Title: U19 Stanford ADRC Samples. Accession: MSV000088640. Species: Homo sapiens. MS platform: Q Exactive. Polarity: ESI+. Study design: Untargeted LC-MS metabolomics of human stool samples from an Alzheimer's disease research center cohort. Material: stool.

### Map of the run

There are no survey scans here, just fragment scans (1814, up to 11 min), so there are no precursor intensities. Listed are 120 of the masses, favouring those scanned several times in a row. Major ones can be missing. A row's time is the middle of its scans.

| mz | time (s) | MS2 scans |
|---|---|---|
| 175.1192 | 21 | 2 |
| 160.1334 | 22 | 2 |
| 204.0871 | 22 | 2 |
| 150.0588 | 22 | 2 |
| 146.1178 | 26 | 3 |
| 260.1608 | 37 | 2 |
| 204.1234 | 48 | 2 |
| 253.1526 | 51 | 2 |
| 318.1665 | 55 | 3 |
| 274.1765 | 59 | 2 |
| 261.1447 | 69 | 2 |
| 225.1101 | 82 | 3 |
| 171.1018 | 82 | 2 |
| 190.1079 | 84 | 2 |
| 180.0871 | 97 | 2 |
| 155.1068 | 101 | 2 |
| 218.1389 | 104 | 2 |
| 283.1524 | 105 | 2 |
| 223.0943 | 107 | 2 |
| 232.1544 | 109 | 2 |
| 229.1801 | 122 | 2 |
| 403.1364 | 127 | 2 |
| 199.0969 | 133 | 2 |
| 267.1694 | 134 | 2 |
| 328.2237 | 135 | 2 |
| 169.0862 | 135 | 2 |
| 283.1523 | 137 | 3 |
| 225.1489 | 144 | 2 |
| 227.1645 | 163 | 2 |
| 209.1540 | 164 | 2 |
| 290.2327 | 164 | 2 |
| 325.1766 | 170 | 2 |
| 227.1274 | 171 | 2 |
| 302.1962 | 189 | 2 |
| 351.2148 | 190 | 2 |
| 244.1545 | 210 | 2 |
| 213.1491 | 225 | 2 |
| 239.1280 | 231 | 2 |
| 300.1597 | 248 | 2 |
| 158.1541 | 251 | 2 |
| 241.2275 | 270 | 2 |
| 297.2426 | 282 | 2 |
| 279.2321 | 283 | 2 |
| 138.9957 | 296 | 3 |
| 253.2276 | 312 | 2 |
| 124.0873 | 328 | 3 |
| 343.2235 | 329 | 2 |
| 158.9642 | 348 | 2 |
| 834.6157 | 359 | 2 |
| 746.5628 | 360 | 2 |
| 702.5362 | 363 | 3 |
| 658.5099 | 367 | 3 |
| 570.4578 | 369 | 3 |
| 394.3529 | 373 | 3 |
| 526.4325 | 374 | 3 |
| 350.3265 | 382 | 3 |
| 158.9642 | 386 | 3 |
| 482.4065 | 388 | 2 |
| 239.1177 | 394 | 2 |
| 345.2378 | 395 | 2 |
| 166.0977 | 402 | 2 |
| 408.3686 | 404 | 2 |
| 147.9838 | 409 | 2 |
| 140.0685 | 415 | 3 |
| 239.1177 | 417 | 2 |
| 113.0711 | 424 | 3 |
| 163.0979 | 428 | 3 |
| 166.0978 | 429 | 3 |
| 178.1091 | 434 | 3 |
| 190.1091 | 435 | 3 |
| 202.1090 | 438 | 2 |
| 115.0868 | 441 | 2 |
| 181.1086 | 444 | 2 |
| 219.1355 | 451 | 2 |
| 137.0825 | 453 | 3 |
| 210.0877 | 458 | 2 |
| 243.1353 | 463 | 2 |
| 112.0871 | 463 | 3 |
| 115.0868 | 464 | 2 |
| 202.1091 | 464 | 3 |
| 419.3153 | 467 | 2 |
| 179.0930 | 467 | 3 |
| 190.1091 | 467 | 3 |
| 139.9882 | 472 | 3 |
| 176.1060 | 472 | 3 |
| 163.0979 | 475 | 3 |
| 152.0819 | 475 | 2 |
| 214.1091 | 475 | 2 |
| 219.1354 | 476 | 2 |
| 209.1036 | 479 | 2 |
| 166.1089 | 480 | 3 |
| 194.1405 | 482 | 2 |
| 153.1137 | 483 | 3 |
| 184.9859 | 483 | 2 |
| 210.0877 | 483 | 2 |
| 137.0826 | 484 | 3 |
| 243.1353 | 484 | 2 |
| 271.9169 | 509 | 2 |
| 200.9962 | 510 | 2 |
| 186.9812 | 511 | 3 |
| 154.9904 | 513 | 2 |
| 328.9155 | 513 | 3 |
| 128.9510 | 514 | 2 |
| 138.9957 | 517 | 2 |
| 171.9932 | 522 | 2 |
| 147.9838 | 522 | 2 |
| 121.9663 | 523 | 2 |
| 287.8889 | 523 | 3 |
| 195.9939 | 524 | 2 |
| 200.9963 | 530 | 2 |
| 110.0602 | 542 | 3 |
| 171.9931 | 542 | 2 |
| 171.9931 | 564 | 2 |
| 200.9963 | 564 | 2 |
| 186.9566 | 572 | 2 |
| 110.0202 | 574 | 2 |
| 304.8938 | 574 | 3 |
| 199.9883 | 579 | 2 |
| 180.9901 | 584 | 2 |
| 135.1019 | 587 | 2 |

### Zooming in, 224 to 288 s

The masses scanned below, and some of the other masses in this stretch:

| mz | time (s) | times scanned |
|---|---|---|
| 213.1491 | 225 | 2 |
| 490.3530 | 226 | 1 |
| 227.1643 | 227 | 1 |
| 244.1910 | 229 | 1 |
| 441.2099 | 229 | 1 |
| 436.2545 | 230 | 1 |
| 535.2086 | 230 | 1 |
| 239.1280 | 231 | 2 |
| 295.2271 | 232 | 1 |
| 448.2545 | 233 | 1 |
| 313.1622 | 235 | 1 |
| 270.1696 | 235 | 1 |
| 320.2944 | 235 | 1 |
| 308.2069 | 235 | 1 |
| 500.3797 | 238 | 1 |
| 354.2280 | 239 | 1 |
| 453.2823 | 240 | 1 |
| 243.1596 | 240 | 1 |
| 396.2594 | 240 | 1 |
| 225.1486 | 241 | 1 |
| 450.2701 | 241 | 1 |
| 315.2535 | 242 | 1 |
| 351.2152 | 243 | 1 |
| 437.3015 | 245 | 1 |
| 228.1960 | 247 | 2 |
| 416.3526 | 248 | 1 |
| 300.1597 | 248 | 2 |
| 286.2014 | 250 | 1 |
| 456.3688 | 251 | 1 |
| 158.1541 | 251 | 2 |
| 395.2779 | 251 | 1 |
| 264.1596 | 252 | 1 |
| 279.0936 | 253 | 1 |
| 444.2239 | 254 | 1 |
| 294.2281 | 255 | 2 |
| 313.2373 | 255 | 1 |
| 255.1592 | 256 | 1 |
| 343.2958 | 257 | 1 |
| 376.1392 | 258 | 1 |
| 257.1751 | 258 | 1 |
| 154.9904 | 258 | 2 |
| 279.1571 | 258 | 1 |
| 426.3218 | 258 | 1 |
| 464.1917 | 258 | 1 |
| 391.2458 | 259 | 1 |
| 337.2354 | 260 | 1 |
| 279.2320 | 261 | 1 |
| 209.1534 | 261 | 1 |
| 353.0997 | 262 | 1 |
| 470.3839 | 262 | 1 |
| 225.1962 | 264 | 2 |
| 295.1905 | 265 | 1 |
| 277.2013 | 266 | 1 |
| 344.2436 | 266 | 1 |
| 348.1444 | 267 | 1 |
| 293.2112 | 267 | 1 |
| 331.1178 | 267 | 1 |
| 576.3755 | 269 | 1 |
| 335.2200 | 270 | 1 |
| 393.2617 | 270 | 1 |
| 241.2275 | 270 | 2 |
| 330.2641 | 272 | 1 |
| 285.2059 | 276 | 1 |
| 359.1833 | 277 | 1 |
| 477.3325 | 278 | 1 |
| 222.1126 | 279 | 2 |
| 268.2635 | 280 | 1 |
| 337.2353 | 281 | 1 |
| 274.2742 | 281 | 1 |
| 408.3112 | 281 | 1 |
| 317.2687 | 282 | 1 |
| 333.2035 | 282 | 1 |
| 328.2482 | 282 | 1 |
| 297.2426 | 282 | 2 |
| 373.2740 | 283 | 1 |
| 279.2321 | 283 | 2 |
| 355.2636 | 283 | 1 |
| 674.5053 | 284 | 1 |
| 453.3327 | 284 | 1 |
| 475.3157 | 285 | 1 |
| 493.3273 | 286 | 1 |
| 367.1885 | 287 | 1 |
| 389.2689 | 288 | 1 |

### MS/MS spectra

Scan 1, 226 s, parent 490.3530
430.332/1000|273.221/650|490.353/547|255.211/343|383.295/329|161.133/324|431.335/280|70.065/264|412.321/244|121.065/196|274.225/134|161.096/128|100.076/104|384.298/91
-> Ion formula C29H48NO5+; adduct and structure open. Likely class: Steroids and steroid derivatives.
Peak formulas, by exact mass:
  490.353: precursor
  430.332: C27H44NO3+ (loss of C2H4O2)
  412.321: C27H42NO2+ (loss of C2H6O3)
  383.295: C26H39O2+ (loss of C3H9NO3)
  273.221: C19H29O+
  255.211: C19H27+
  161.133: C12H17+
  161.096: C11H13O+
  121.065: C8H9O+
  100.076: C5H10NO+
  70.065: C4H8N+

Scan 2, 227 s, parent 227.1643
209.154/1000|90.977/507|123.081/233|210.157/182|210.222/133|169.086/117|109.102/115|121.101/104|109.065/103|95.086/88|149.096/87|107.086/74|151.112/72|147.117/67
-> Likely formula C13H22O3 ([M+H]+, ion C13H23O3+).
Peak formulas, by exact mass:
  209.154: C13H21O2+ (loss of H2O)
  169.086: C9H13O3+ (loss of C4H10)
  151.112: C10H15O+ (loss of C3H8O2)
  149.096: C10H13O+
  147.117: C11H15+
  123.081: C8H11O+ (loss of C5H12O2)
  121.101: C9H13+ (loss of C4H10O3)
  109.102: C8H13+ (loss of C5H10O3)
  109.065: C7H9O+ (loss of C6H14O2)
  107.086: C8H11+ (loss of C5H12O3)
  95.086: C7H11+ (loss of C6H12O3)

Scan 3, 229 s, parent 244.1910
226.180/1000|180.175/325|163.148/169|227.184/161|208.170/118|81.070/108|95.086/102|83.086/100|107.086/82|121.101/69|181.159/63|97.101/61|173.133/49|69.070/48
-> Appears at about the same time as scan 2, and the two masses fit one molecule, C13H22O3, as [M+H]+ there and [M+NH4]+ here. That would make the ion C13H26NO3+.
Ranked candidates for C13H25NO3 [M+H]+:
  13-amino-13-oxotridecanoic acid, NC(=O)CCCCCCCCCCCC(=O)O (in silico), p=21%
  something else, p=79%
Peak formulas, by exact mass:
  226.180: C13H24NO2+ (loss of H2O)
  208.170: C13H22NO+ (loss of 2 H2O)
  181.159: C12H21O+ (loss of CH5NO2)
  180.175: C12H22N+ (loss of CH2O2 + H2O)
  173.133: C13H17+
  163.148: C12H19+
  121.101: C9H13+
  107.086: C8H11+
  97.101: C7H13+ (loss of C6H13NO3)
  95.086: C7H11+ (loss of C6H15NO3)
  83.086: C6H11+ (loss of C7H15NO3)
  81.070: C6H9+ (loss of C7H17NO3)
  69.070: C5H9+ (loss of C8H17NO3)

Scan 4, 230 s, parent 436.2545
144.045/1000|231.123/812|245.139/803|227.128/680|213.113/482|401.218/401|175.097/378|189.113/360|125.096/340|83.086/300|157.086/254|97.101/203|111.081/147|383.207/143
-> Ion formula C20H38NO9+; adduct and structure open. Likely class: Glycerolipids.
Peak formulas, by exact mass:
  401.218: C20H33O8+ (loss of H2O + NH3)
  383.207: C20H31O7+ (loss of 2 H2O + NH3)
  245.139: C12H21O5+ (loss of C8H17NO4)
  231.123: C11H19O5+
  227.128: C12H19O4+
  213.113: C11H17O4+
  189.113: C9H17O4+
  175.097: C8H15O4+
  157.086: C8H13O3+
  125.096: C8H13O+
  111.081: C7H11O+
  97.101: C7H13+
  83.086: C6H11+

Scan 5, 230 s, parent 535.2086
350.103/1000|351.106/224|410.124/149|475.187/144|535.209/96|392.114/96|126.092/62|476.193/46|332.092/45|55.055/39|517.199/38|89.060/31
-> Mass differences fit C2H4O2 to 475.187. By mass alone: 126.092 C7H12NO+.

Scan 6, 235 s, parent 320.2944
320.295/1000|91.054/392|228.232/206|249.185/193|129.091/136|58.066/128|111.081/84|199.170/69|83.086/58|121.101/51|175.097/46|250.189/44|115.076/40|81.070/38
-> [M]+ of C21H38NO; a weak lead is benzyl-(12-hydroxydodecyl)-dimethylazanium, C[N+](C)(CCCCCCCCCCCCO)Cc1ccccc1 or something close to it. Likely class: Benzene and substituted derivatives. This scan alone may not settle the call.
Peak formulas, by exact mass:
  320.295: precursor
  228.232: C14H30NO+ (loss of C7H8)
  121.101: C9H13+ (loss of C12H25NO)
  111.081: C7H11O+
  91.054: C7H7+
  83.086: C6H11+
  81.070: C6H9+
  58.066: C3H8N+

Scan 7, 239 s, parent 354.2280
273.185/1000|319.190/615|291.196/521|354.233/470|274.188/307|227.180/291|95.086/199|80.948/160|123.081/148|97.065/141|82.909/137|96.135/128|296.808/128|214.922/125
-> Tentative composition C19H32NO5+.
Peak formulas, by exact mass:
  319.190: C19H27O4+ (loss of H2O + NH3)
  291.196: C18H27O3+ (loss of CH5NO2)
  273.185: C18H25O2+
  227.180: C17H23+
  123.081: C8H11O+
  97.065: C6H9O+
  95.086: C7H11+

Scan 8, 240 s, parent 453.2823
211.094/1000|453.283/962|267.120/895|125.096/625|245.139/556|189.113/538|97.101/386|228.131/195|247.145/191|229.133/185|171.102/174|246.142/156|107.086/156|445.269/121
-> By mass alone: 171.102 C9H15O3+, 125.096 C8H13O+, 107.086 C8H11+, 97.101 C7H13+.

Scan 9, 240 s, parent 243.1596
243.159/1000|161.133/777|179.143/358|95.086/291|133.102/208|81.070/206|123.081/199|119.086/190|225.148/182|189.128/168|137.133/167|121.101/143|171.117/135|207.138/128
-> Tentatively the lipid FA 13:2;O2 (C13H22O4, [M+H]+).
Peak formulas, by exact mass:
  243.159: precursor
  225.148: C13H21O3+ (loss of H2O)
  207.138: C13H19O2+ (loss of 2 H2O)
  189.128: C13H17O+ (loss of 3 H2O)
  179.143: C12H19O+ (loss of CH2O2 + H2O)
  171.117: C13H15+
  161.133: C12H17+
  137.133: C10H17+ (loss of C3H6O4)
  133.102: C10H13+
  123.081: C8H11O+ (loss of C5H12O3)
  121.101: C9H13+ (loss of C4H10O4)
  119.086: C9H11+
  95.086: C7H11+ (loss of C6H12O4)
  81.070: C6H9+ (loss of C7H14O4)

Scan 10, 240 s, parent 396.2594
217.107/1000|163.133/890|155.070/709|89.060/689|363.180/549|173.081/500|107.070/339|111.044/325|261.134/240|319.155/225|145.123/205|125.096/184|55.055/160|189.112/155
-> [M+NH4]+ of C18H34O8; a weak lead is CCCCOCCOCCOCCOCCOC(=O)CCCCC(=O)O or something close to it.
Ranked candidates for C18H34O8 [M+NH4]+:
  CCCCOCCOCCOCCOCCOC(=O)CCCCC(=O)O, p=10%
  CCCCOCCOCCOC(=O)CCCCC(=O)OCCOCCO (in silico), p=8%
  something else, p=82%
Peak formulas, by exact mass:
  217.107: C10H17O5+
  189.112: C9H17O4+
  173.081: C8H13O4+
  163.133: C8H19O3+
  155.070: C8H11O3+
  145.123: C8H17O2+
  125.096: C8H13O+
  111.044: C6H7O2+
  107.070: C4H11O3+
  89.060: C4H9O2+
  55.055: C4H7+

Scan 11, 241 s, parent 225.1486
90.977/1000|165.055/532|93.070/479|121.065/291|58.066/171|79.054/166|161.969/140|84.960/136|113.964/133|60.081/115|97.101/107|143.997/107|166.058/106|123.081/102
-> Comes out with scan 9, and the two masses fit one molecule, C13H22O4, as [M+H]+ there and [M+H-H2O]+ here. So this ion is probably C13H21O3+.

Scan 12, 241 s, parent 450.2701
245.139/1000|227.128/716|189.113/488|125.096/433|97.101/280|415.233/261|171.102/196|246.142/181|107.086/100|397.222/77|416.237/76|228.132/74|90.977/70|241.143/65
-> Tentative composition C21H40NO9+.
Peak formulas, by exact mass:
  415.233: C21H35O8+ (loss of H2O + NH3)
  397.222: C21H33O7+ (loss of 2 H2O + NH3)
  245.139: C12H21O5+
  241.143: C13H21O4+
  227.128: C12H19O4+
  189.113: C9H17O4+
  171.102: C9H15O3+
  125.096: C8H13O+
  107.086: C8H11+
  97.101: C7H13+

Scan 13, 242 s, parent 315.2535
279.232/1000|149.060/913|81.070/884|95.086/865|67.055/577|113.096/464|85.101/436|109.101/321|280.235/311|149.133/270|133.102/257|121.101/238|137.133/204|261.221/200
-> Tentatively the lipid FA 18:1;O2 (C18H34O4, [M+H]+).
Peak formulas, by exact mass:
  279.232: C18H31O2+ (loss of 2 H2O)
  261.221: C18H29O+ (loss of 3 H2O)
  149.133: C11H17+
  137.133: C10H17+ (loss of C8H18O4)
  133.102: C10H13+
  121.101: C9H13+
  113.096: C7H13O+
  109.101: C8H13+
  95.086: C7H11+
  85.101: C6H13+
  81.070: C6H9+
  67.055: C5H7+

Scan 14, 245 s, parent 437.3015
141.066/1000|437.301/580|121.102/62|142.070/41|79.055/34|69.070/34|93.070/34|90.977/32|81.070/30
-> Likely formula C24H40N2O5 ([M+H]+, ion C24H41N2O5+). This scan alone may not settle the call.
Peak formulas, by exact mass:
  437.301: precursor
  141.066: C6H9N2O2+
  121.102: C9H13+

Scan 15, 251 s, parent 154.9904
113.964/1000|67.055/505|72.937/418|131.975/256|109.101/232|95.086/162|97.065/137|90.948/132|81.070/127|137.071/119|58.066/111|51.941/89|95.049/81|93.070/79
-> Reads as iron adduct ion (FeC4H7N2O+).

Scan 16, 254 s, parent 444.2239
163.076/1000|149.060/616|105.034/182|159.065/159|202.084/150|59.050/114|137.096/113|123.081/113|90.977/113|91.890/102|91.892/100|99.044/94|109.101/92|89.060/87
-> Likely formula C21H30O9 ([M+NH4]+, ion C21H34NO9+).
Peak formulas, by exact mass:
  163.076: C10H11O2+
  159.065: C7H11O4+
  149.060: C9H9O2+
  137.096: C9H13O+
  123.081: C8H11O+
  109.101: C8H13+
  105.034: C7H5O+
  99.044: C5H7O2+
  89.060: C4H9O2+
  59.050: C3H7O+

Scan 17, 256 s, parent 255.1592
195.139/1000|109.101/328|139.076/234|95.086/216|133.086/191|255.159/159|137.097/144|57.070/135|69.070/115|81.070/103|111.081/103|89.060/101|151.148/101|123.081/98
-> Likely formula C14H22O4 ([M+H]+, ion C14H23O4+).
Peak formulas, by exact mass:
  255.159: precursor
  195.139: C12H19O2+ (loss of C2H4O2)
  151.148: C11H19+ (loss of C3H4O4)
  139.076: C8H11O2+ (loss of C6H12O2)
  137.097: C9H13O+ (loss of C5H10O3)
  123.081: C8H11O+ (loss of C6H12O3)
  111.081: C7H11O+ (loss of C7H12O3)
  109.101: C8H13+ (loss of C6H10O4)
  95.086: C7H11+ (loss of C7H12O4)
  81.070: C6H9+ (loss of C8H14O4)
  69.070: C5H9+ (loss of C9H14O4)
  57.070: C4H9+ (loss of C10H14O4)

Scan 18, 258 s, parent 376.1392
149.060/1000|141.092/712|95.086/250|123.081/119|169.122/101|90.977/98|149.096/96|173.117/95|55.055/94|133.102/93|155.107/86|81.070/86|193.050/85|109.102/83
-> Tentative composition C19H22NO7+.
Peak formulas, by exact mass:
  193.050: C10H9O4+ (loss of C9H13NO3)
  173.117: C9H17O3+
  169.122: C10H17O2+
  155.107: C9H15O2+
  149.096: C10H13O+
  149.060: C9H9O2+
  141.092: C8H13O2+
  133.102: C10H13+
  123.081: C8H11O+
  109.102: C8H13+
  95.086: C7H11+
  81.070: C6H9+
  55.055: C4H7+

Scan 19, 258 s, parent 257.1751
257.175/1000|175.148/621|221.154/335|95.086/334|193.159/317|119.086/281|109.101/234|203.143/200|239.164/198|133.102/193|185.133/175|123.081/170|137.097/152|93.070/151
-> Tentatively the lipid FA 14:2;O2 (C14H24O4, [M+H]+).
Peak formulas, by exact mass:
  257.175: precursor
  239.164: C14H23O3+ (loss of H2O)
  221.154: C14H21O2+ (loss of 2 H2O)
  203.143: C14H19O+ (loss of 3 H2O)
  193.159: C13H21O+ (loss of CH2O2 + H2O)
  185.133: C14H17+
  175.148: C13H19+
  137.097: C9H13O+ (loss of C5H12O3)
  133.102: C10H13+
  123.081: C8H11O+ (loss of C6H14O3)
  119.086: C9H11+
  109.101: C8H13+ (loss of C6H12O4)
  95.086: C7H11+ (loss of C7H14O4)
  93.070: C7H9+ (loss of C7H16O4)

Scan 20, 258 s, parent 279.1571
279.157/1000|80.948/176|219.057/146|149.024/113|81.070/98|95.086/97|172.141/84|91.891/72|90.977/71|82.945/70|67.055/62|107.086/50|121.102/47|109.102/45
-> Appears at about the same time as scan 19, and the two masses fit one molecule, C14H24O4, as [M+H]+ there and [M+Na]+ here. That would make the ion C14H24NaO4+.

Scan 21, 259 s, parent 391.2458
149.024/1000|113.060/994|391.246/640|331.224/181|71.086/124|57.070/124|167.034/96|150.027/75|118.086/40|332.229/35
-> Likely formula C21H36O5 ([M+Na]+, ion C21H36NaO5+).
Ranked candidates for C21H36O5 [M+Na]+:
  1,2r-diacetoxy-4r-hydroxy-n-heptadeca-16-yne, C#CCCCCCCCCCCCC(O)CC(COC(C)=O)OC(C)=O, p=10%
  [(2R,4R)-2-acetyloxy-1-hydroxyheptadec-16-yn-4-yl] acetate, C#CCCCCCCCCCCCC(CC(CO)OC(C)=O)OC(C)=O, p=10%
  1,4r-diacetoxy-2r-hydroxy-n-heptadec-16-yne, C#CCCCCCCCCCCCC(CC(O)COC(C)=O)OC(C)=O, p=4%
  something else, p=76%
Peak formulas, by exact mass:
  391.246: precursor
  331.224: C19H32NaO3+ (loss of C2H4O2)
  167.034: C8H7O4+
  149.024: C8H5O3+
  113.060: C6H9O2+
  71.086: C5H11+
  57.070: C4H9+

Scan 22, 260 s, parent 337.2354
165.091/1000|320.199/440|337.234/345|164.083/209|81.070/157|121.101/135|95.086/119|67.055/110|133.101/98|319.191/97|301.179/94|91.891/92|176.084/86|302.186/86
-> Tentative composition C18H34NaO4+. Another ion of the same compound would help confirm this.
Peak formulas, by exact mass:
  337.234: precursor
  165.091: C10H13O2+
  133.101: C10H13+
  121.101: C9H13+
  95.086: C7H11+
  81.070: C6H9+
  67.055: C5H7+

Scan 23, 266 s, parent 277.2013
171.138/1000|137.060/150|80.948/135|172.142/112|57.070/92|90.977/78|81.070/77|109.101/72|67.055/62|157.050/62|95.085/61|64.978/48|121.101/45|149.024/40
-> Tentatively 2-[2-(2-hydroxyethoxy)ethoxy]ethyl octanoate, CCCCCCCC(=O)OCCOCCOCCO (C14H28O5, [M+H]+). Likely class: Fatty Acyls.
Ranked candidates for C14H28O5 [M+H]+:
  2-[2-(2-hydroxyethoxy)ethoxy]ethyl octanoate, CCCCCCCC(=O)OCCOCCOCCO, p=60%
  something else, p=40%
Peak formulas, by exact mass:
  171.138: C10H19O2+ (loss of C4H10O3)
  137.060: C8H9O2+
  121.101: C9H13+
  109.101: C8H13+
  95.085: C7H11+
  81.070: C6H9+
  67.055: C5H7+
  57.070: C4H9+

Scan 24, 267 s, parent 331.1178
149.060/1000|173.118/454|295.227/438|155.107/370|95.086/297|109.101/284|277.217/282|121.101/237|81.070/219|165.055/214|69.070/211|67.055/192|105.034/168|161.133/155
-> Tentative composition C18H19O6+.
Peak formulas, by exact mass:
  165.055: C9H9O3+ (loss of C9H10O3)
  149.060: C9H9O2+ (loss of C9H10O4)
  121.101: C9H13+
  109.101: C8H13+
  105.034: C7H5O+
  95.086: C7H11+
  81.070: C6H9+
  69.070: C5H9+
  67.055: C5H7+

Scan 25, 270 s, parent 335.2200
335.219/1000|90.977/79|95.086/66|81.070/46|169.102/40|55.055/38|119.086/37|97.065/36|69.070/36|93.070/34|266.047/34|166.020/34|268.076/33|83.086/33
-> Likely formula C18H32O4 ([M+Na]+, ion C18H32NaO4+). This scan alone may not settle the call.
Peak formulas, by exact mass:
  335.219: precursor
  169.102: C13H13+
  119.086: C9H11+
  97.065: C6H9O+
  95.086: C7H11+
  93.070: C7H9+
  83.086: C6H11+
  81.070: C6H9+
  69.070: C5H9+
  55.055: C4H7+

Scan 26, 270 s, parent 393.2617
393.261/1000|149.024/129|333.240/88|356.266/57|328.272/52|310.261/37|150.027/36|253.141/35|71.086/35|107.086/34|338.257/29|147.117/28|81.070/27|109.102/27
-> Ion formula C21H38NaO5+; adduct and structure open. This scan alone may not settle the call.

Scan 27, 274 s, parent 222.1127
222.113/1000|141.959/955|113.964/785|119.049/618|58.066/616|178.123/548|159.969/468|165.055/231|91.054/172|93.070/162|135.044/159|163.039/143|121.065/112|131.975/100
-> Tentative composition C12H16NO3+.
Peak formulas, by exact mass:
  222.113: precursor
  178.123: C11H16NO+ (loss of CO2)
  165.055: C9H9O3+ (loss of C3H7N)
  163.039: C9H7O3+ (loss of C3H9N)
  135.044: C8H7O2+ (loss of C4H9NO)
  121.065: C8H9O+ (loss of C4H7NO2)
  119.049: C8H7O+ (loss of C4H9NO2)
  93.070: C7H9+ (loss of C5H7NO3)
  91.054: C7H7+ (loss of C5H9NO3)
  58.066: C3H8N+ (loss of C9H8O3)

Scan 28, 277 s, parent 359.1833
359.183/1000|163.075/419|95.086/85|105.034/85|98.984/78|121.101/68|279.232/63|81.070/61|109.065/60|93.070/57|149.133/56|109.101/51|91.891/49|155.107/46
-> Tentative composition C19H28NaO5+.
Peak formulas, by exact mass:
  359.183: precursor
  163.075: C10H11O2+ (loss of C9H17NaO3)
  155.107: C9H15O2+
  149.133: C11H17+
  121.101: C9H13+
  109.101: C8H13+
  109.065: C7H9O+
  105.034: C7H5O+
  95.086: C7H11+
  93.070: C7H9+
  81.070: C6H9+

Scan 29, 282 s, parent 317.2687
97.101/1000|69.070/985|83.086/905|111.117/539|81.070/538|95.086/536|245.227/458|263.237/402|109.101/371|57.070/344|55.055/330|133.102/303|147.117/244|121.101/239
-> [M+H]+ of C18H36O4; probably 9,10-Dihydroxystearic acid, CCCCCCCCC(O)C(O)CCCCCCCC(=O)O or a near isomer. Likely class: Fatty Acyls.
Peak formulas, by exact mass:
  263.237: C18H31O+ (loss of 3 H2O)
  245.227: C18H29+
  147.117: C11H15+
  133.102: C10H13+
  121.101: C9H13+
  111.117: C8H15+
  109.101: C8H13+
  97.101: C7H13+
  95.086: C7H11+
  83.086: C6H11+
  81.070: C6H9+
  69.070: C5H9+
  57.070: C4H9+
  55.055: C4H7+

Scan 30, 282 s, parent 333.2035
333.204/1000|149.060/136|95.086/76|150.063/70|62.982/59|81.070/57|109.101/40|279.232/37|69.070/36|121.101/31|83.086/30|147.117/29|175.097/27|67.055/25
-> Likely formula C18H30O4 ([M+Na]+, ion C18H30NaO4+).
Peak formulas, by exact mass:
  333.204: precursor
  175.097: C8H15O4+ (loss of C10H15Na)
  149.060: C9H9O2+
  147.117: C11H15+ (loss of C7H15NaO4)
  121.101: C9H13+
  109.101: C8H13+
  95.086: C7H11+
  83.086: C6H11+
  81.070: C6H9+
  69.070: C5H9+
  67.055: C5H7+

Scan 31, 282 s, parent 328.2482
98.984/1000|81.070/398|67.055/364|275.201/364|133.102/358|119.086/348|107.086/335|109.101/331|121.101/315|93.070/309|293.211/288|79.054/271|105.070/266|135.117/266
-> Comes out with scan 30, and together they fit one molecule, C18H30O4, as [M+Na]+ there and [M+NH4]+ here. That would make the ion C18H34NO4+.
Peak formulas, by exact mass:
  293.211: C18H29O3+ (loss of H2O + NH3)
  275.201: C18H27O2+ (loss of 2 H2O + NH3)
  135.117: C10H15+ (loss of C8H19NO4)
  133.102: C10H13+
  121.101: C9H13+
  119.086: C9H11+
  109.101: C8H13+
  107.086: C8H11+
  105.070: C8H9+
  93.070: C7H9+
  81.070: C6H9+
  79.054: C6H7+
  67.055: C5H7+

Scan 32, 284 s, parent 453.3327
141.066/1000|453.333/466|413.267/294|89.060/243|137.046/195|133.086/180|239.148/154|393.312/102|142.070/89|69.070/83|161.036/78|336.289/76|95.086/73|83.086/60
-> Mass differences fit C2H4O2 to 393.312. By mass alone: 141.066 C6H9N2O2+, 137.046 C5H5N4O+, 133.086 C6H13O3+, 95.086 C7H11+, 89.060 C4H9O2+, 83.086 C6H11+, 69.070 C5H9+. Commonly read as 133.086 (polyethylene glycol unit), 89.060 (polyethylene glycol unit), though other structures fit. Formula candidates: C25H45N2O5+, score 0.26.

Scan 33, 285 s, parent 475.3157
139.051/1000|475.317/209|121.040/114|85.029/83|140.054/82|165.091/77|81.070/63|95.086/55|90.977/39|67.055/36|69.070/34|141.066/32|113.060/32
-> By mass alone: 139.051 C6H7N2O2+, 95.086 C7H11+, 85.029 C4H5O2+, 81.070 C6H9+. Formula candidates: C27H43N2O5+, score 0.09.

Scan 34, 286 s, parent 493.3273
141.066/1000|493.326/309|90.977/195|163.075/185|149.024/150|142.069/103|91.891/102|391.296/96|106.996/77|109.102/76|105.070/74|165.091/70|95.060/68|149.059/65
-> By mass alone: 141.066 C6H9N2O2+, 109.102 C8H13+, 105.070 C8H9+, 95.060 C5H7N2+. Formula candidates: C27H45N2O6+, score 0.41.

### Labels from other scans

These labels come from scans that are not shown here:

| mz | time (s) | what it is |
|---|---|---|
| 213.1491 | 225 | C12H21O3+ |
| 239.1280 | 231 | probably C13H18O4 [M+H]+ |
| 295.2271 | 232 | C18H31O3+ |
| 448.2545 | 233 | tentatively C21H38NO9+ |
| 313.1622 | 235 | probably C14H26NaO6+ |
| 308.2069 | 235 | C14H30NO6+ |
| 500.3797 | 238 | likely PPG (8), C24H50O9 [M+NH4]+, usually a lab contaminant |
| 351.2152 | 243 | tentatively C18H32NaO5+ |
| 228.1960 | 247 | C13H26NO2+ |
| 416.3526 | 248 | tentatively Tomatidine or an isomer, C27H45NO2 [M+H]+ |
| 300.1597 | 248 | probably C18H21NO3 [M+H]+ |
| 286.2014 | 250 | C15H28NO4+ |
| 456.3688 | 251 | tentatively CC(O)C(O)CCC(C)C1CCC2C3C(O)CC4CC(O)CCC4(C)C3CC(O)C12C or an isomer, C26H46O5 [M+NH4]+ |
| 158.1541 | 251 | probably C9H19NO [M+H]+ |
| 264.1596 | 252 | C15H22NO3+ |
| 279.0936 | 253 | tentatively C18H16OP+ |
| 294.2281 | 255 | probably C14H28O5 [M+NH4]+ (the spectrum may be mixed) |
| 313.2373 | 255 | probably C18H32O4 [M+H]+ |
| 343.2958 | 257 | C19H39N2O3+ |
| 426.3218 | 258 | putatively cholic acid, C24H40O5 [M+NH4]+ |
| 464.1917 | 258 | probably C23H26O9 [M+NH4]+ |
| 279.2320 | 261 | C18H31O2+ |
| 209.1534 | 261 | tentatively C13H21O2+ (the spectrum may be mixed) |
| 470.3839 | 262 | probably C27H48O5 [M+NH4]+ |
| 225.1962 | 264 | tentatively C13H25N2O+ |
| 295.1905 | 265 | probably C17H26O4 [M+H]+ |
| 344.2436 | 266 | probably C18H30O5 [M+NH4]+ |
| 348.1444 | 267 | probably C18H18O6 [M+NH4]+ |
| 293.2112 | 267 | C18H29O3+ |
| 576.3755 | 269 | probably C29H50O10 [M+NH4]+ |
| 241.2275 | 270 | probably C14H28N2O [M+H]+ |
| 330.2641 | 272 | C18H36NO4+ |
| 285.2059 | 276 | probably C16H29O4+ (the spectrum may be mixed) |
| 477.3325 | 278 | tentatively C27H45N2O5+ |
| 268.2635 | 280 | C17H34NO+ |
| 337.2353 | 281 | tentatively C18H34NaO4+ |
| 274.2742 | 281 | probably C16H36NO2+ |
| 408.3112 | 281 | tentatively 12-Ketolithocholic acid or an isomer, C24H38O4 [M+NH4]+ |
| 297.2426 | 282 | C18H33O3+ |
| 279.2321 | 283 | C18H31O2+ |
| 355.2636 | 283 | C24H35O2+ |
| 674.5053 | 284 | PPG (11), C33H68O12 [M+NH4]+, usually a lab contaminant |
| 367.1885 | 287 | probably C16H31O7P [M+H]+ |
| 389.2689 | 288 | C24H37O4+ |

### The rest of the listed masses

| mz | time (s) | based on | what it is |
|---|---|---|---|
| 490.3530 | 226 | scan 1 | C29H48NO5+ |
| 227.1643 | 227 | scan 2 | probably C13H22O3 [M+H]+ |
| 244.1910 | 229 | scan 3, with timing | probably [M+NH4]+ of the molecule that gives 227.1643 (C13H22O3) |
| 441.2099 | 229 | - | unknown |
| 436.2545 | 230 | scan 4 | C20H38NO9+ |
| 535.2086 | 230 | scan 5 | unknown |
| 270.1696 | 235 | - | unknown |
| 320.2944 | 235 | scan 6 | tentatively benzyl-(12-hydroxydodecyl)-dimethylazanium or an isomer, C21H38NO [M]+, usually a lab contaminant |
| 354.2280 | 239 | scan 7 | tentatively C19H32NO5+ |
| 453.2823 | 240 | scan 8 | unknown |
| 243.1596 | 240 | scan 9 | tentatively FA 13:2;O2, C13H22O4 [M+H]+ |
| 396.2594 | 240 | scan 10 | tentatively CCCCOCCOCCOCCOCCOC(=O)CCCCC(=O)O or an isomer, C18H34O8 [M+NH4]+, usually a lab contaminant |
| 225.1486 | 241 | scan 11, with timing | probably [M+H-H2O]+ of the molecule that gives 243.1596 (tentatively FA 13:2;O2) |
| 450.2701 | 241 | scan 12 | tentatively C21H40NO9+ |
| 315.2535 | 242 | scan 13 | tentatively FA 18:1;O2, C18H34O4 [M+H]+ |
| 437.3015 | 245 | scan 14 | probably C24H40N2O5 [M+H]+ |
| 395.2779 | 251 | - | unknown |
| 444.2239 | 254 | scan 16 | probably C21H30O9 [M+NH4]+ |
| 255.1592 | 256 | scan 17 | probably C14H22O4 [M+H]+ |
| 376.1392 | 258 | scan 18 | tentatively C19H22NO7+ |
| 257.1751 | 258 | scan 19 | tentatively FA 14:2;O2, C14H24O4 [M+H]+ |
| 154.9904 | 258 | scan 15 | probably an iron adduct ion |
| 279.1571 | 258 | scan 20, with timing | probably [M+Na]+ of the molecule that gives 257.1751 (tentatively FA 14:2;O2) |
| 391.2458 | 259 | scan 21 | probably C21H36O5 [M+Na]+ |
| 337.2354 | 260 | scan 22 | tentatively C18H34NaO4+ |
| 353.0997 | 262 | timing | probably [M+Na]+ of the molecule that gives 348.1444 (C18H18O6) |
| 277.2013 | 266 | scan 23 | tentatively 2-[2-(2-hydroxyethoxy)ethoxy]ethyl octanoate, C14H28O5 [M+H]+, usually a lab contaminant |
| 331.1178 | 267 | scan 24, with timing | probably [M+H]+ of the molecule that gives 348.1444 (C18H18O6) |
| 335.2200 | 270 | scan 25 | probably C18H32O4 [M+Na]+ |
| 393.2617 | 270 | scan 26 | probably C21H38NaO5+ |
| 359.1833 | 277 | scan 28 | tentatively C19H28NaO5+ |
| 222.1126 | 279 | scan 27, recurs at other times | tentatively C12H16NO3+ (perhaps background, or a peak's tail) |
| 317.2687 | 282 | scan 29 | likely 9,10-Dihydroxystearic acid or an isomer, C18H36O4 [M+H]+ |
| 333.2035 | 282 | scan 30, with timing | probably [M+Na]+ of the molecule that gives 328.2482 (C18H30O4) |
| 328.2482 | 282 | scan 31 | probably C18H30O4 [M+NH4]+ |
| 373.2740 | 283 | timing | probably [M+H-H2O]+ of the molecule that gives 408.3112 (tentatively 12-Ketolithocholic acid or an isomer) |
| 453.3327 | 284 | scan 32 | unknown |
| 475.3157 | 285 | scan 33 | unknown |
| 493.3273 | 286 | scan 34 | unknown |

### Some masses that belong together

- At 227 s, 2 masses probably come from one molecule, C13H22O3: 227.1643 [M+H]+ and 244.1910 [M+NH4]+.
- At 240 s, 2 masses probably come from one molecule, tentatively FA 13:2;O2 (C13H22O4): 243.1596 [M+H]+ and 225.1486 [M+H-H2O]+.
- At 258 s, 2 masses probably come from one molecule, tentatively FA 14:2;O2 (C14H24O4): 257.1751 [M+H]+ and 279.1571 [M+Na]+.
- At 267 s, 3 masses probably come from one molecule, C18H18O6: 348.1444 [M+NH4]+, 331.1178 [M+H]+ and 353.0997 [M+Na]+.
- At 281 s, 2 masses probably come from one molecule, tentatively 12-Ketolithocholic acid or an isomer (C24H38O4): 408.3112 [M+NH4]+ and 373.2740 [M+H-H2O]+.
- At 282 s, 2 masses probably come from one molecule, C18H30O4: 328.2482 [M+NH4]+ and 333.2035 [M+Na]+.